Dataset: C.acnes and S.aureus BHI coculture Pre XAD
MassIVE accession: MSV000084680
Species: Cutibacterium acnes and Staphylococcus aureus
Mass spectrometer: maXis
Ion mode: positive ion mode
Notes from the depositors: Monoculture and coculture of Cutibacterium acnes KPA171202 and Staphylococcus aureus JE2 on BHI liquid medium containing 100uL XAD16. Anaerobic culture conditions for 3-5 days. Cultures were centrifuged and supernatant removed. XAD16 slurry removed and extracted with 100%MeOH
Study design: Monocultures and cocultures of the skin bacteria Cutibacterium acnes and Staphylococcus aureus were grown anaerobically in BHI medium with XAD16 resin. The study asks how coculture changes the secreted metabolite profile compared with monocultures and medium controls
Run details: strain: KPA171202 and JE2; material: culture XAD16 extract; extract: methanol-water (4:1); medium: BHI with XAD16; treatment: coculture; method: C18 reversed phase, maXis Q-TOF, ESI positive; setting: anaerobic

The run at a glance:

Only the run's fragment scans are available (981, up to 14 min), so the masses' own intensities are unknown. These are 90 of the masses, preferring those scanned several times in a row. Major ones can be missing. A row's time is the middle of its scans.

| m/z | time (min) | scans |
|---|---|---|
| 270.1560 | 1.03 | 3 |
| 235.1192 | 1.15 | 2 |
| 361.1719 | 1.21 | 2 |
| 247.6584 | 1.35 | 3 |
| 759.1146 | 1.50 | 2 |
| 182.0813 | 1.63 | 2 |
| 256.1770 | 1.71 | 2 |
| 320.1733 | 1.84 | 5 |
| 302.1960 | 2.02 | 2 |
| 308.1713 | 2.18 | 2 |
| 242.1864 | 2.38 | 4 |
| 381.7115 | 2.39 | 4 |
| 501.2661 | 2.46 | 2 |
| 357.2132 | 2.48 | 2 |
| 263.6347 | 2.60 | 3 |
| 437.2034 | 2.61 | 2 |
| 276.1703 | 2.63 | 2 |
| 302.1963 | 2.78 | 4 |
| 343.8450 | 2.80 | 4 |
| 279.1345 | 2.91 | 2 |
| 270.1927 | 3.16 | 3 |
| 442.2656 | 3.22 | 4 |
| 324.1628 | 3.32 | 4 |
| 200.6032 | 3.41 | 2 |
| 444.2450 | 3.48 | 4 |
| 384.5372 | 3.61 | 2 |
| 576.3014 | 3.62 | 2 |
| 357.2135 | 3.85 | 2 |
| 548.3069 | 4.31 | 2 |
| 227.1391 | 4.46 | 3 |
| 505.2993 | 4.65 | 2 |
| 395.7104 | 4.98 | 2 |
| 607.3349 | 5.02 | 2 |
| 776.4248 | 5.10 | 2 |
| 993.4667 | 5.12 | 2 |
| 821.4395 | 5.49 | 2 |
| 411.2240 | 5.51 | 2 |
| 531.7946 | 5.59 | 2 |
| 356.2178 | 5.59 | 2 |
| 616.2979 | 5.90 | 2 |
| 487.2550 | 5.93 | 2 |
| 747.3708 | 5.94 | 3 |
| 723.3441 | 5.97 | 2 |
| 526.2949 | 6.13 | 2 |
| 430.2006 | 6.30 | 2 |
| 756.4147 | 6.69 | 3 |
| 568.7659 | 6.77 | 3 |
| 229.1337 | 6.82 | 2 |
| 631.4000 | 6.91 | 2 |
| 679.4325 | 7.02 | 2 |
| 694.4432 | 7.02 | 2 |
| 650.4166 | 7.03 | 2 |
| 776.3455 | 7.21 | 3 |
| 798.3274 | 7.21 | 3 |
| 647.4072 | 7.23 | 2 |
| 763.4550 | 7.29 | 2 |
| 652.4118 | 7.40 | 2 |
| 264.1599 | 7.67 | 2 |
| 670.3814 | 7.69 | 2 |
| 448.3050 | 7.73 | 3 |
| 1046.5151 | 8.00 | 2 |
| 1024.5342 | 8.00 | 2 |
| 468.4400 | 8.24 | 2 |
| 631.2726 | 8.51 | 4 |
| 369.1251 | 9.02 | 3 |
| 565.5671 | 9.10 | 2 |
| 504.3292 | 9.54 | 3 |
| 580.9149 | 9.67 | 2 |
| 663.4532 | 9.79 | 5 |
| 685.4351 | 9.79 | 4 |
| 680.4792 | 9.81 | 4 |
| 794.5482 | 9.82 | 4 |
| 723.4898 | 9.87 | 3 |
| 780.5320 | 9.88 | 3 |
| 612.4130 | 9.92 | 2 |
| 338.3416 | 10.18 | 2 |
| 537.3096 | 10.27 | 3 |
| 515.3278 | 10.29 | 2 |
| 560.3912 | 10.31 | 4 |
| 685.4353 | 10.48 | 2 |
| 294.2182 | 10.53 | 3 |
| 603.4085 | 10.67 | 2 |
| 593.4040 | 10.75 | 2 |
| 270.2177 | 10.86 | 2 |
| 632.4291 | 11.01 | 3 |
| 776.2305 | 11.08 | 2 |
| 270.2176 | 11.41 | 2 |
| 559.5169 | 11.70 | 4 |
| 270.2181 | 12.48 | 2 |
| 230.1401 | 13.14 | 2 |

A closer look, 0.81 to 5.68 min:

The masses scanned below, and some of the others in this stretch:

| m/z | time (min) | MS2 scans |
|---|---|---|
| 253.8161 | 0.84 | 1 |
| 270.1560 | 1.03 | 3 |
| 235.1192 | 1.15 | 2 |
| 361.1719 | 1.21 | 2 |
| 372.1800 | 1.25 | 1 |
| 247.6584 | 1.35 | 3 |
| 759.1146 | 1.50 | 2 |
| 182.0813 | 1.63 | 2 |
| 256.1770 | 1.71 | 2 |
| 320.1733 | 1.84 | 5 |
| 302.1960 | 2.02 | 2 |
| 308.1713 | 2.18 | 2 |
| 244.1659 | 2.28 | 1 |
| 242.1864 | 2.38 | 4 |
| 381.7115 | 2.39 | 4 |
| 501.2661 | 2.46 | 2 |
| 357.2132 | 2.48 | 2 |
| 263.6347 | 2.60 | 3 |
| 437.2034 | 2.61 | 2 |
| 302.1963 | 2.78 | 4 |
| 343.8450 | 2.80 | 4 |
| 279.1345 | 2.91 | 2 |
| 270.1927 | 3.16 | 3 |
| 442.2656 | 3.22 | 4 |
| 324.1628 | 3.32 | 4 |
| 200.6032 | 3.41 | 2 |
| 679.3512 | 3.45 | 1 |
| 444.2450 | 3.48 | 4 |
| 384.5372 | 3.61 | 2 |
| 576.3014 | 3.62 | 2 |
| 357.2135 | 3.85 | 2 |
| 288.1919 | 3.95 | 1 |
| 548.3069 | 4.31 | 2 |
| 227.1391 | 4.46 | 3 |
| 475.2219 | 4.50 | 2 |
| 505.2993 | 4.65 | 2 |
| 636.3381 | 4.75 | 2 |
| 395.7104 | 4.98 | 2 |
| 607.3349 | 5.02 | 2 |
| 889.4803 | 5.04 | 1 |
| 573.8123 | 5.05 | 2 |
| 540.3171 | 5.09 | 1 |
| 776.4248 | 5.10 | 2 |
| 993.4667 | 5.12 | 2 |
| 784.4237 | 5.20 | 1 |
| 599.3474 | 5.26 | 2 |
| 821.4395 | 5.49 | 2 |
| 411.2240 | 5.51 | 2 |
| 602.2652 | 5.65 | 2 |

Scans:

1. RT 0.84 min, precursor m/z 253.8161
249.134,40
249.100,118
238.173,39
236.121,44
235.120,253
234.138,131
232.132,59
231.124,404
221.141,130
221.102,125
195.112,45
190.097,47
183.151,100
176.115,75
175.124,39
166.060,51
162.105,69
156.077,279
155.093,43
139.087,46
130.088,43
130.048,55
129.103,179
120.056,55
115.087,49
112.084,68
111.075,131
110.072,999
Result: Unassigned.

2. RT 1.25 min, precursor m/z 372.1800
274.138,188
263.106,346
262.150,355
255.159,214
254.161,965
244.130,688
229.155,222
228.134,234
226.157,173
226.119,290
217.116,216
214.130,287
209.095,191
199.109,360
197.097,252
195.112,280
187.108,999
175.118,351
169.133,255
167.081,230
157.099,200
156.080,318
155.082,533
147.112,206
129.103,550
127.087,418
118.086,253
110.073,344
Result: Fragments with one fitting formula: 155.082 C7H11N2O2+, 147.112 C6H15N2O2+, 129.103 C6H13N2O+, 118.086 C5H12NO2+.

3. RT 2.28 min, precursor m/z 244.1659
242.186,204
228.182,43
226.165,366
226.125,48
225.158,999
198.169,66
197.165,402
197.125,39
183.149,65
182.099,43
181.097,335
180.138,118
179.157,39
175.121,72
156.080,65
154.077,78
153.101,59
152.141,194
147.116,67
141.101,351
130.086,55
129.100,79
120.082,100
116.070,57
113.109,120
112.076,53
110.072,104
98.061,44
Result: Fragments with one fitting formula: 147.116 C11H15+, 130.086 C6H12NO2+, 112.076 C6H10NO+.

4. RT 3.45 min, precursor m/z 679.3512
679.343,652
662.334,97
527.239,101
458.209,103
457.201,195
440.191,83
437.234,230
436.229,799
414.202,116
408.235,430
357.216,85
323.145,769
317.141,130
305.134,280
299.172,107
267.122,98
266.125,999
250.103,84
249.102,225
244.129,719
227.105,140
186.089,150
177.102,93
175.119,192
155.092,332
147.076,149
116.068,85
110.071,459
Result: Fragments with one fitting formula: 155.092 C6H11N4O+, 110.071 C5H8N3+. Commonly read as 110.071 (histidine immonium), though other structures fit.

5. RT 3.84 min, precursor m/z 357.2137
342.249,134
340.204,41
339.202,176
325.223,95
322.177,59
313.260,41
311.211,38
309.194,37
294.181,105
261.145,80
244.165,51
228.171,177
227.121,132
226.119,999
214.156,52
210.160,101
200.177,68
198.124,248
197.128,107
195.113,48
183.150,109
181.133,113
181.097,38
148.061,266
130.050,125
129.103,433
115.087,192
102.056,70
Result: Ion C16H29N4O5+, likely [M+H]+ of C16H28N4O5; structure open.
Peak formulas, by exact mass: 339.202 C16H27N4O4+ (loss of H2O); 322.177 C16H24N3O4+ (loss of H2O + NH3); 294.181 C15H24N3O3+ (loss of CH5NO2); 261.145 C11H21N2O5+ (loss of C5H8N2); 244.165 C11H22N3O3+ (loss of C5H7NO2); 228.171 C11H22N3O2+ (loss of C5H7NO3); 226.119 C10H16N3O3+ (loss of C6H13NO2); 214.156 C10H20N3O2+ (loss of C6H9NO3); 210.160 C11H20N3O+ (loss of C5H9NO4); 200.177 C10H22N3O+ (loss of C6H7NO4); 198.124 C9H16N3O2+ (loss of C7H13NO3); 197.128 C10H17N2O2+ (loss of C6H12N2O3); 195.113 C10H15N2O2+ (loss of C6H14N2O3); 183.150 C10H19N2O+ (loss of C6H10N2O4); 181.133 C10H17N2O+ (loss of C6H12N2O4); 148.061 C5H10NO4+; 130.050 C5H8NO3+; 129.103 C6H13N2O+; 115.087 C5H11N2O+
Ranked candidates for C16H28N4O5 [M+H]+: Pro-Gln-Ile, CCC(C)C(NC(=O)C(CCC(N)=O)NC(=O)C1CCCN1)C(=O)O (0.17); not listed (0.83)

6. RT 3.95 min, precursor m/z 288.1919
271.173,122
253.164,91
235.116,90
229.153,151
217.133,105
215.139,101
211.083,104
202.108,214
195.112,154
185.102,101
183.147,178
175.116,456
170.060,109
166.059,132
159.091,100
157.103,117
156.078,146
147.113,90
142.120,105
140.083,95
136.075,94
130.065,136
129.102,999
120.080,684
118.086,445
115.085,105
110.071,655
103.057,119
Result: Ion C13H26N3O4+, likely [M+H]+ of C13H25N3O4; structure open. This scan alone may not settle the call.
Peak formulas, by exact mass: 215.139 C10H19N2O3+ (loss of C3H7NO); 202.108 C9H16NO4+ (loss of C4H10N2); 195.112 C10H15N2O2+; 156.078 C6H10N3O2+ (loss of C7H16O2); 147.113 C6H15N2O2+ (loss of C7H11NO2); 140.083 C6H10N3O+ (loss of C7H16O3); 136.075 C8H10NO+; 130.065 C9H8N+; 129.102 C6H13N2O+ (loss of C7H13NO3); 120.080 C8H10N+; 118.086 C5H12NO2+ (loss of C8H14N2O2); 110.071 C5H8N3+ (loss of C8H18O4)

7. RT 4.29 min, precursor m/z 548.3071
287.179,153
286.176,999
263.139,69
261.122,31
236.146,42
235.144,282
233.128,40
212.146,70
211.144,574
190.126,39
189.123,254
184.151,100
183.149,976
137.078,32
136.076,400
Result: Composition C27H42N5O7+; not identified further. Likely class: Polypeptides.
Peak formulas, by exact mass: 286.176 C13H24N3O4+; 263.139 C14H19N2O3+; 235.144 C13H19N2O2+; 211.144 C11H19N2O2+; 189.123 C8H17N2O3+; 183.149 C10H19N2O+; 136.076 C8H10NO+

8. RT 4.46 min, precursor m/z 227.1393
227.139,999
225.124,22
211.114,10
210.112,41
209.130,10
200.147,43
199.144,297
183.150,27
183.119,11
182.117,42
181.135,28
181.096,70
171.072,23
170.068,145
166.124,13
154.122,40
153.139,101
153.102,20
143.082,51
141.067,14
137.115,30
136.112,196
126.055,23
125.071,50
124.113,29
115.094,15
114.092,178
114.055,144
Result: Composition C11H19N2O3+; not identified further. Likely class: Carboxylic acids and derivatives.
Peak formulas, by exact mass: 227.139 precursor; 210.112 C11H16NO3+ (loss of NH3); 199.144 C10H19N2O2+ (loss of CO); 182.117 C10H16NO2+ (loss of CH3NO); 170.068 C7H10N2O3+•; 166.124 C10H16NO+ (loss of CH3NO2); 154.122 C9H16NO+ (loss of C2H3NO2); 153.139 C9H17N2+ (loss of C2H2O3); 153.102 C8H13N2O+ (loss of C3H6O2); 143.082 C6H11N2O2+ (loss of C5H8O); 136.112 C9H14N+ (loss of C2H5NO3); 126.055 C6H8NO2+ (loss of C5H11NO); 125.071 C6H9N2O+ (loss of C5H10O2); 124.113 C8H14N+ (loss of C3H5NO3); 114.092 C6H12NO+ (loss of C5H7NO2); 114.055 C5H8NO2+ (loss of C6H11NO)

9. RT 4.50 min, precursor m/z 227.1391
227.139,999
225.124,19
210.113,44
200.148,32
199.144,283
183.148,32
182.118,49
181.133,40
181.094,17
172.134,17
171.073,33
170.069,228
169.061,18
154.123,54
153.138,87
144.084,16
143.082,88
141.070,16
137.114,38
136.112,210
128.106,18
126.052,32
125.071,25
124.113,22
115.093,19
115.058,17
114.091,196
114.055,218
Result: Composition C11H19N2O3+; not identified further. Likely class: Carboxylic acids and derivatives.
Peak formulas, by exact mass: 227.139 precursor; 210.113 C11H16NO3+ (loss of NH3); 199.144 C10H19N2O2+ (loss of CO); 182.118 C10H16NO2+ (loss of CH3NO); 181.133 C10H17N2O+ (loss of CH2O2); 172.134 C9H18NO2+ (loss of C2HNO); 170.069 C7H10N2O3+•; 169.061 C7H9N2O3+ (loss of C4H10); 154.123 C9H16NO+ (loss of C2H3NO2); 153.138 C9H17N2+ (loss of C2H2O3); 143.082 C6H11N2O2+ (loss of C5H8O); 136.112 C9H14N+ (loss of C2H5NO3); 125.071 C6H9N2O+ (loss of C5H10O2); 124.113 C8H14N+ (loss of C3H5NO3); 114.091 C6H12NO+ (loss of C5H7NO2); 114.055 C5H8NO2+ (loss of C6H11NO)

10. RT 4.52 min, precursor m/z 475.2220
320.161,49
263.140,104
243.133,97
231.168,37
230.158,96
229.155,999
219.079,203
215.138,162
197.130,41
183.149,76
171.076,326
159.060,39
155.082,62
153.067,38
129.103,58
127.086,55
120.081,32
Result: Ion C20H35N4O7S+, likely [M+H]+ of C20H34N4O7S; structure open.
Peak formulas, by exact mass: 320.161 C16H22N3O4+; 263.140 C14H19N2O3+; 243.133 C11H19N2O4+; 229.155 C11H21N2O3+; 197.130 C10H17N2O2+; 183.149 C10H19N2O+; 171.076 C7H11N2O3+; 155.082 C7H11N2O2+; 129.103 C6H13N2O+; 127.086 C6H11N2O+
Ranked candidates for C20H34N4O7S [M+H]+: CCC(C)C(NC(=O)C1CCCN1C(=O)C(CCSC)NC(=O)C(N)CC(=O)O)C(=O)O (in silico) (0.12); CSCCC(NC(=O)C(N)CC(=O)O)C(=O)N1CCCC1C(=O)NC(CC(C)C)C(=O)O (in silico) (0.04); not listed (0.84)

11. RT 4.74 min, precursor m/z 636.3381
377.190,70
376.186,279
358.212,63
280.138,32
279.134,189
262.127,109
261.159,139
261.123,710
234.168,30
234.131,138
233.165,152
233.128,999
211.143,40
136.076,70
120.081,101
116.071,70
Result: Ion C34H46N5O7+, likely [M+H]+ of C34H45N5O7; structure open.
Peak formulas, by exact mass: 376.186 C19H26N3O5+; 358.212 C20H28N3O3+; 279.134 C14H19N2O4+; 261.159 C15H21N2O2+; 261.123 C14H17N2O3+; 233.165 C14H21N2O+; 233.128 C13H17N2O2+; 136.076 C8H10NO+; 120.081 C8H10N+; 116.071 C5H10NO2+
Ranked candidates for C34H45N5O7 [M+H]+: CCC(C)C(NC(=O)C(N)Cc1ccccc1)C(=O)N1CCCC1C(=O)NC(Cc1ccc(O)cc1)C(=O)N1CCCC1C(=O)O (in silico) (0.07); CC(C)CC(NC(=O)C(N)Cc1ccccc1)C(=O)N1CCCC1C(=O)NC(Cc1ccc(O)cc1)C(=O)N1CCCC1C(=O)O (in silico) (0.05); not listed (0.88)

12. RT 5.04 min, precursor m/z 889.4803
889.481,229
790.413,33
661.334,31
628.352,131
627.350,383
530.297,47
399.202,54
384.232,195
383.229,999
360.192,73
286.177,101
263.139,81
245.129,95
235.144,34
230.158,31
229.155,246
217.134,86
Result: Tentatively CCC(C)C(NC(=O)C1CCCN1C(=O)CNC(=O)C1CCCN1C(=O)C(Cc1ccccc1)NC(=O)C1CCCN1C(=O)C(Cc1ccc(O)cc1)NC(=O)C(N)C(C)C)C(=O)O or a related isomer (C46H64N8O10, [M+H]+). Likely class: Carboxylic acids and derivatives.
Peak formulas, by exact mass: 889.481 precursor; 360.192 C19H26N3O4+; 263.139 C14H19N2O3+; 245.129 C14H17N2O2+; 229.155 C11H21N2O3+; 217.134 C13H17N2O+
Ranked candidates for C46H64N8O10 [M+H]+: CCC(C)C(NC(=O)C1CCCN1C(=O)CNC(=O)C1CCCN1C(=O)C(Cc1ccccc1)NC(=O)C1CCCN1C(=O)C(Cc1ccc(O)cc1)NC(=O)C(N)C(C)C)C(=O)O (0.38); not listed (0.62)

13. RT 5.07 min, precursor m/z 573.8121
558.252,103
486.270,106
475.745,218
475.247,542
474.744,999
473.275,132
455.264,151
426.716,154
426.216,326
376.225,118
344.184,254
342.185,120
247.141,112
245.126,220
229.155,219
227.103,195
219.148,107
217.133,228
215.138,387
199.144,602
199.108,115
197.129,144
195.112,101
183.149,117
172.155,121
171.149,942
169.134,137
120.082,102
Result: Fragments with one fitting formula: 171.149 C9H19N2O+, 169.134 C9H17N2O+.

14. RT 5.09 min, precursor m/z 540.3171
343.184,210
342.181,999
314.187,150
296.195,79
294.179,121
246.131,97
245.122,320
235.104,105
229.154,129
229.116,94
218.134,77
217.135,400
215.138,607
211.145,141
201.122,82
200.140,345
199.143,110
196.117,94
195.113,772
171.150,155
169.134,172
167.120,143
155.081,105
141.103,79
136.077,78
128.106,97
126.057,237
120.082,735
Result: Fragments with one fitting formula: 171.150 C9H19N2O+, 141.103 C7H13N2O+.

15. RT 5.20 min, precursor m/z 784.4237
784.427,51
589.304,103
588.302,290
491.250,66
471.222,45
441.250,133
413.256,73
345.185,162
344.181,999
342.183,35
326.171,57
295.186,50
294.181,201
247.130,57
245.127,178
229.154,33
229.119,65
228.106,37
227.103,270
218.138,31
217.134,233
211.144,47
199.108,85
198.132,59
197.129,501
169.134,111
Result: Ion C39H58N7O10+, likely [M+H]+ of C39H57N7O10; structure open. Likely class: Carboxylic acids and derivatives.
Peak formulas, by exact mass: 784.427 precursor; 491.250 C24H35N4O7+; 344.181 C15H26N3O6+; 326.171 C15H24N3O5+; 294.181 C15H24N3O3+; 229.119 C10H17N2O4+; 227.103 C10H15N2O4+; 217.134 C13H17N2O+; 211.144 C11H19N2O2+; 199.108 C9H15N2O3+; 197.129 C10H17N2O2+; 169.134 C9H17N2O+
Ranked candidates for C39H57N7O10 [M+H]+: CC(C)C(NC(=O)C(CCC(=O)O)NC(=O)C1CCCN1C(=O)C(Cc1ccccc1)NC(=O)C1CCCN1C(=O)C(NC(=O)C1CCCN1)C(C)C)C(=O)O (in silico) (0.07); CC(C)C(N)C(=O)N1CCCC1C(=O)N1CCCC1C(=O)NC(Cc1ccccc1)C(=O)N1CCCC1C(=O)NC(CCC(=O)O)C(=O)NC(C(=O)O)C(C)C (in silico) (0.04); not listed (0.89)

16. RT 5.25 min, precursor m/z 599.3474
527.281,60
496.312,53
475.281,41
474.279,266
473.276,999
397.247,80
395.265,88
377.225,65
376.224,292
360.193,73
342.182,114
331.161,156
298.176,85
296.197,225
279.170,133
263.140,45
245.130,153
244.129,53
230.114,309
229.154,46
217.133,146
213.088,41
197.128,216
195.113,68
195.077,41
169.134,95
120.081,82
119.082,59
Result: Fragments with one fitting formula: 169.134 C9H17N2O+, 120.081 C8H10N+.

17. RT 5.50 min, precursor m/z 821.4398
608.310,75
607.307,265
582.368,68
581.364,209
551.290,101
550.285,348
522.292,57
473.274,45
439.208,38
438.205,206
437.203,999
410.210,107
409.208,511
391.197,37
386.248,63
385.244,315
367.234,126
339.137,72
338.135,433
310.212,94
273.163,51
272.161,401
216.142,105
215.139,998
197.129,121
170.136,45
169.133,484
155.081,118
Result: Ion C38H61N8O12+, likely [M+H]+ of C38H60N8O12; structure open. Likely class: Polypeptides.
Peak formulas, by exact mass: 338.135 C15H20N3O6+; 310.212 C16H28N3O3+; 272.161 C12H22N3O4+; 215.139 C10H19N2O3+; 197.129 C10H17N2O2+; 169.133 C9H17N2O+; 155.081 C7H11N2O2+
Ranked candidates for C38H60N8O12 [M+H]+: CC(C)CC(NC(=O)C(NC(=O)C1CCCN1C(=O)C(CCC(=O)O)NC(=O)C1CCC(=O)N1)C(C)C)C(=O)NCC(=O)N1CCCC1C(=O)NC(C(=O)O)C(C)C (in silico) (0.20); not listed (0.80)

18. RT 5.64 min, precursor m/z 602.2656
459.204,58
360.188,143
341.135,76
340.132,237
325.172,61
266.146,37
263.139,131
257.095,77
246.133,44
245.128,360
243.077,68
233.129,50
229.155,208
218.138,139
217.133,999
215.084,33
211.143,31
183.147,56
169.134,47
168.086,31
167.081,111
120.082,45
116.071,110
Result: Ion C29H40N5O7S+, likely [M+H]+ of C29H39N5O7S; structure open.
Peak formulas, by exact mass: 459.204 C26H27N4O4+; 360.188 C14H26N5O6+; 340.132 C15H22N3O4S+; 263.139 C14H19N2O3+; 245.128 C14H17N2O2+; 233.129 C13H17N2O2+; 229.155 C11H21N2O3+; 217.133 C13H17N2O+; 169.134 C9H17N2O+; 167.081 C8H11N2O2+; 120.082 C8H10N+; 116.071 C5H10NO2+
Ranked candidates for C29H39N5O7S [M+H]+: CSCCC(NC(=O)C1CCC(=O)N1)C(=O)N1CCCC1C(=O)NC(Cc1ccccc1)C(=O)N1CCCC1C(=O)O (in silico) (0.22); not listed (0.78)

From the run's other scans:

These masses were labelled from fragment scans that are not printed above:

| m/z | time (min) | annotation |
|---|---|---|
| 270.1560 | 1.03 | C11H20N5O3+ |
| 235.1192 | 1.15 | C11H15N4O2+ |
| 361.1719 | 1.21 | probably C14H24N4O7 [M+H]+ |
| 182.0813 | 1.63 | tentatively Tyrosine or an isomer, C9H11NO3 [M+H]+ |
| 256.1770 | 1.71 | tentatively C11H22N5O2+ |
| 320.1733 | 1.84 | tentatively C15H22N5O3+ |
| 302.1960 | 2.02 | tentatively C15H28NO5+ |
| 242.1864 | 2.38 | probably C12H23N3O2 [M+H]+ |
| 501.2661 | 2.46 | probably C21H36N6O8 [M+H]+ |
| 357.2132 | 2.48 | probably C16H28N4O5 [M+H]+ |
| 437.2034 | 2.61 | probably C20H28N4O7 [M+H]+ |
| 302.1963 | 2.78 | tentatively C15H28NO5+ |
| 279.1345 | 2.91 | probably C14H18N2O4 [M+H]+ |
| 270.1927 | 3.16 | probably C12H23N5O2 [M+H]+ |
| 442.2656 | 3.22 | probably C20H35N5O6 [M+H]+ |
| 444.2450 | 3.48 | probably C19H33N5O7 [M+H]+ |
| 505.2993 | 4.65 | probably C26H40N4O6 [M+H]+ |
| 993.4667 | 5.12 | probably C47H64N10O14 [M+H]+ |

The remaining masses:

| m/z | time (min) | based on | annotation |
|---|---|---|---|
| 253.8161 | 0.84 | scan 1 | unlabelled |
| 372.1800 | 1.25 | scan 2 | unlabelled |
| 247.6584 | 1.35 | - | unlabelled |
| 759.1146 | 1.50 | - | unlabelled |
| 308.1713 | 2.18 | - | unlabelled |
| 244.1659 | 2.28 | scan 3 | unlabelled |
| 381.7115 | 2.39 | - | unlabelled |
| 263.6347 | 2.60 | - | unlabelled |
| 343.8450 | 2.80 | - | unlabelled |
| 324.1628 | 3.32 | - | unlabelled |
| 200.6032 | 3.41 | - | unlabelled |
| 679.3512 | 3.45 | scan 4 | unlabelled |
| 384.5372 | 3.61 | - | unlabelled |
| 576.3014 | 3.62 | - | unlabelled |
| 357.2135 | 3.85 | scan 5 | probably C16H28N4O5 [M+H]+ |
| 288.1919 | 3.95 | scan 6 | probably C13H25N3O4 [M+H]+ |
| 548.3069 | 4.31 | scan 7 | C27H42N5O7+ |
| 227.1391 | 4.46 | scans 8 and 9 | C11H19N2O3+ |
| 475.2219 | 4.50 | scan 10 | probably C20H34N4O7S [M+H]+ |
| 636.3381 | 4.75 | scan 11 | probably C34H45N5O7 [M+H]+ |
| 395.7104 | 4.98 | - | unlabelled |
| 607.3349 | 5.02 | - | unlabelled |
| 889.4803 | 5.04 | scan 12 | tentatively CCC(C)C(NC(=O)C1CCCN1C(=O)CNC(=O)C1CCCN1C(=O)C(Cc1ccccc1)NC(=O)C1CCCN1C(=O)C(Cc1ccc(O)cc1)NC(=O)C(N)C(C)C)C(=O)O or an isomer, C46H64N8O10 [M+H]+ |
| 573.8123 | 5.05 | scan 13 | unlabelled |
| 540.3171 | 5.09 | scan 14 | unlabelled |
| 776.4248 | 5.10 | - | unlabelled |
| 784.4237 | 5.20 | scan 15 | probably C39H57N7O10 [M+H]+ |
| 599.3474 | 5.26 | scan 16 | unlabelled |
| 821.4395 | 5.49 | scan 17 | probably C38H60N8O12 [M+H]+ |
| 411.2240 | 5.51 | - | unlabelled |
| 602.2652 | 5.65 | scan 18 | probably C29H39N5O7S [M+H]+ |